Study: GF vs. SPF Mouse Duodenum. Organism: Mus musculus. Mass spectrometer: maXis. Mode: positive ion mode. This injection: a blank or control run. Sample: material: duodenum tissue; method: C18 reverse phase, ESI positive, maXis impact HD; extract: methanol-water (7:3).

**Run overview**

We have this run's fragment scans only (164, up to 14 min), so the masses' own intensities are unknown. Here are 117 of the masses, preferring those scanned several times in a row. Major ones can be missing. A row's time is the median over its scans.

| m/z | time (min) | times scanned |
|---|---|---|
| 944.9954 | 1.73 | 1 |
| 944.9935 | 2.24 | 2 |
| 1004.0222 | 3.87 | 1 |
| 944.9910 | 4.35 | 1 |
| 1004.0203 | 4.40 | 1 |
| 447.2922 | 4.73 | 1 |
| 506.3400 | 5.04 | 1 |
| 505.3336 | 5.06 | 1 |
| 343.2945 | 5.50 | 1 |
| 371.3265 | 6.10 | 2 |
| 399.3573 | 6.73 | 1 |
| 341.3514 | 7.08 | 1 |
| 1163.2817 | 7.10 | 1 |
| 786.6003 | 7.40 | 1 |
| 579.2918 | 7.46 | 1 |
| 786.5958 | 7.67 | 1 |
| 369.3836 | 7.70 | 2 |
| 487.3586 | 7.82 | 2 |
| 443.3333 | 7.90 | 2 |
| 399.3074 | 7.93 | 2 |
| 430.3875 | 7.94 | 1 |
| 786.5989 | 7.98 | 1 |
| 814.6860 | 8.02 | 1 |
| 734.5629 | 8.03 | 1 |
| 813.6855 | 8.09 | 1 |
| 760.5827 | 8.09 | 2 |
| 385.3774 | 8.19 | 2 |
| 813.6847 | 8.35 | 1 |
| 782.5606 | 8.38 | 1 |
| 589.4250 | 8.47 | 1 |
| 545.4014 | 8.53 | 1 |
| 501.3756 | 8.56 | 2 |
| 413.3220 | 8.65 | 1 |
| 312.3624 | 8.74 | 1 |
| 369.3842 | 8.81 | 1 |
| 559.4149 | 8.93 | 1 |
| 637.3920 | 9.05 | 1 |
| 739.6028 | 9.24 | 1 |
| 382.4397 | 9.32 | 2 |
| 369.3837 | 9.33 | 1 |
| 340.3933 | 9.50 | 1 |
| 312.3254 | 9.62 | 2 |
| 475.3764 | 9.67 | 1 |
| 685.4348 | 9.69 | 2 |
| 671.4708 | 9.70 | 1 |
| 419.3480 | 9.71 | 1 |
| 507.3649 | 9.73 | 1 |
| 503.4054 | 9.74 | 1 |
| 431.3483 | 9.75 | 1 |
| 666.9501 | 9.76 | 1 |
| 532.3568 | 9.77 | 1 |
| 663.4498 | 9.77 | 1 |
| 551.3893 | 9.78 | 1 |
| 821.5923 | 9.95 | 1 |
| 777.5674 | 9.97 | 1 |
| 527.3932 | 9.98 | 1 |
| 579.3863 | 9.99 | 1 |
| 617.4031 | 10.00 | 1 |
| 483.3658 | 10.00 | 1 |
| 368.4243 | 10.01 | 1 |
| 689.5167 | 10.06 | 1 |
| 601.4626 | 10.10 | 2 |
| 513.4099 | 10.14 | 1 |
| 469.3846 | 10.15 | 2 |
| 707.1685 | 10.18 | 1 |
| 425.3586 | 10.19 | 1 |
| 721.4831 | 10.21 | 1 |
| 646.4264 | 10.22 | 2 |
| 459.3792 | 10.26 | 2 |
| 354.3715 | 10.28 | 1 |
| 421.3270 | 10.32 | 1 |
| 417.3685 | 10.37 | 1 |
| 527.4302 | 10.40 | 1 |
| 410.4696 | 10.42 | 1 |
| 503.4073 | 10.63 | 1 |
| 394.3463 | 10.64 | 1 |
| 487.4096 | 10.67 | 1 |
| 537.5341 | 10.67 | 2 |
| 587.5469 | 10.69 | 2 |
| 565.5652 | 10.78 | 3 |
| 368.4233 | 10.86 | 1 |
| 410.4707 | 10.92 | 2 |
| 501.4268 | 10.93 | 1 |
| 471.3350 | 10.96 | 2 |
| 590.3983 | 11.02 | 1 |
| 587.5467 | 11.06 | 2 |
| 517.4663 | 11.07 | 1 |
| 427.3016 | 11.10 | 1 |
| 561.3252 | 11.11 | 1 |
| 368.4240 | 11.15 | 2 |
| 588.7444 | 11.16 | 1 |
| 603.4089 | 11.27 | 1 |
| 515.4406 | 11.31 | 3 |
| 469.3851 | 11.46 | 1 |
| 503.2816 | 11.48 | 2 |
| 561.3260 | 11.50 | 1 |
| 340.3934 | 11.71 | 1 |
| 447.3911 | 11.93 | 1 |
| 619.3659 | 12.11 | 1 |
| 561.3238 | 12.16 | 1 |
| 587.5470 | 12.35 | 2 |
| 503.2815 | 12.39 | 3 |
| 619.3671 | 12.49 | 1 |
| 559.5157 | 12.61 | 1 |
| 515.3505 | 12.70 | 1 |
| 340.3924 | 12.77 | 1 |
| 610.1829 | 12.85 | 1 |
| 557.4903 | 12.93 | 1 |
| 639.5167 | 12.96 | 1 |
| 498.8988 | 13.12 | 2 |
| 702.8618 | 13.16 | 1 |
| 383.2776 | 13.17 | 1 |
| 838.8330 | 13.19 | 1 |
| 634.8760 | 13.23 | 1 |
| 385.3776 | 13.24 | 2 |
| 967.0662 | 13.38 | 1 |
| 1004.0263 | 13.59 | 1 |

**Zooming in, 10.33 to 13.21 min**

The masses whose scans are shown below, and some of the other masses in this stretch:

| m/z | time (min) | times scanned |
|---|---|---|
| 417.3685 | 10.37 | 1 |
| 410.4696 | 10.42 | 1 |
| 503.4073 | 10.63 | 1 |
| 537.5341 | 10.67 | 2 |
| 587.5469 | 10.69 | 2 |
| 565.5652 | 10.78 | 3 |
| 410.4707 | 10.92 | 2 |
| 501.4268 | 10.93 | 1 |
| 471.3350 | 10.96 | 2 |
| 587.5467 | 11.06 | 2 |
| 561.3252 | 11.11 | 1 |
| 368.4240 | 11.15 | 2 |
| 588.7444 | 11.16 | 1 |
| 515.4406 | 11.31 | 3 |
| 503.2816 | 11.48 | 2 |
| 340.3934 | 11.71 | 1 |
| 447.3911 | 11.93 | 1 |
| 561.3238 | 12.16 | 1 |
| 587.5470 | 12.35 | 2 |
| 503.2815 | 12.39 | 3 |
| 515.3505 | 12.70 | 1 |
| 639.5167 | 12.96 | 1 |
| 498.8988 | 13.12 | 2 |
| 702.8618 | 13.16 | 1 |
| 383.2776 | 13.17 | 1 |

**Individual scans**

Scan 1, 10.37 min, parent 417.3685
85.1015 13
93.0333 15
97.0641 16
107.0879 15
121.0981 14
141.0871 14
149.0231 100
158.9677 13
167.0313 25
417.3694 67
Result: Low-mass fragments fit 85.1015 C6H13+.

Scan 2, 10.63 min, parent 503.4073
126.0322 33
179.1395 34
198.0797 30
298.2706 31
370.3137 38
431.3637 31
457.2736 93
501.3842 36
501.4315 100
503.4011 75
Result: Unassigned.

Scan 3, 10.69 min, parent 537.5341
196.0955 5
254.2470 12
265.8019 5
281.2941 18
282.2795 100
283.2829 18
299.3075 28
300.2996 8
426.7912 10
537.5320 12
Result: Ion C34H69N2O2+, likely [M+H]+ of C34H68N2O2; structure open. Likely class: Fatty Acyls.
Structure candidates for C34H68N2O2 [M+H]+, most likely first: N-[2-(hexadecanoylamino)ethyl]hexadecanamide, CCCCCCCCCCCCCCCC(=O)NCCNC(=O)CCCCCCCCCCCCCCC (0.38); 2-hexyl-N-[2-(2-hexyldecanoylamino)ethyl]decanamide, CCCCCCCCC(CCCCCC)C(=O)NCCNC(=O)C(CCCCCC)CCCCCCCC (0.06); something else (0.56)
Assigned peaks: 537.5320 = C34H69N2O2+ precursor; 282.2795 = C18H36NO+; 281.2941 = C18H37N2+; 254.2470 = C16H32NO+

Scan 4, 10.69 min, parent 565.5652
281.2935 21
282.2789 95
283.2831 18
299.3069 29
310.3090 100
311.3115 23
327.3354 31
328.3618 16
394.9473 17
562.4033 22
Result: Tentative composition C36H73N2O2+.

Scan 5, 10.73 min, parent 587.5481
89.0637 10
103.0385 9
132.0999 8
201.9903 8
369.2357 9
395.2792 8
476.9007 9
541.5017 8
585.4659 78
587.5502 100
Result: Tentative composition C36H72N2NaO2+. Another ion of the same compound would help confirm this.

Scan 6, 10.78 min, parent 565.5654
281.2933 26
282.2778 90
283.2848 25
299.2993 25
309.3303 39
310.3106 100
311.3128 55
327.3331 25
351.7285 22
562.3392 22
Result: Tentative composition C36H73N2O2+. Some main peaks are unassigned, so the spectrum may be mixed.

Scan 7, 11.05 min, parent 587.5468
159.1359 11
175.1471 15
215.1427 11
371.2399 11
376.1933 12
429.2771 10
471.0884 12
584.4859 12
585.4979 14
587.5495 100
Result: Tentative composition C36H72N2NaO2+. Another ion of the same compound would help confirm this.

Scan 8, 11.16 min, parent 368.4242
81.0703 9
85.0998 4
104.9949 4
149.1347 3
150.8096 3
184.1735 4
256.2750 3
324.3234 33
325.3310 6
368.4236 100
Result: Tentative composition C25H54N+.

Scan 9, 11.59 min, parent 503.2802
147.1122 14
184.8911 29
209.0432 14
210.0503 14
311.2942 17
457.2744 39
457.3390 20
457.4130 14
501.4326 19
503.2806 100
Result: Neutral losses: CH2O2 to 457.2744. Low-mass fragments fit 147.1122 C6H15N2O2+.

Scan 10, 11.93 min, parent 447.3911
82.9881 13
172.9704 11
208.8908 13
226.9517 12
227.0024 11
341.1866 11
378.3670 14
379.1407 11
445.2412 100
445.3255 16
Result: Unknown.

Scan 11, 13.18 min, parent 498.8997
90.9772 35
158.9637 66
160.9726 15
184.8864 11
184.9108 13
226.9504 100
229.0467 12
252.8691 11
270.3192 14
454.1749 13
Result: Reads as salt cluster ion.

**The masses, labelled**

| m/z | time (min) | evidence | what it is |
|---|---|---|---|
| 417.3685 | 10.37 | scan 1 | not assigned |
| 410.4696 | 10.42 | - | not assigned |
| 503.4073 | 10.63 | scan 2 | not assigned |
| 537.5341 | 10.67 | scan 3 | probably C34H68N2O2 [M+H]+ |
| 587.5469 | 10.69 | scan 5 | tentatively C36H72N2NaO2+ |
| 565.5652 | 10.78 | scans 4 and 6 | tentatively C36H73N2O2+ |
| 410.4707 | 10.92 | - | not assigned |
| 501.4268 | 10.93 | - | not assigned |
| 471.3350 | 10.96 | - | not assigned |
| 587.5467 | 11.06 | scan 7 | tentatively C36H72N2NaO2+ |
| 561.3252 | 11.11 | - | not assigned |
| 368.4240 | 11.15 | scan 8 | tentatively C25H54N+ |
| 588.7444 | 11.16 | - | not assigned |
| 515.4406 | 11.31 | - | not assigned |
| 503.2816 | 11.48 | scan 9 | not assigned |
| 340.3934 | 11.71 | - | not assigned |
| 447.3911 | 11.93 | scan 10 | not assigned |
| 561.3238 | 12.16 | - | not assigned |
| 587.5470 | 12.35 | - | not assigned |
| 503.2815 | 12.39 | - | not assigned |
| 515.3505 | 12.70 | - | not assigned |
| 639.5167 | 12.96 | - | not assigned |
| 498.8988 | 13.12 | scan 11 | probably a salt cluster ion |
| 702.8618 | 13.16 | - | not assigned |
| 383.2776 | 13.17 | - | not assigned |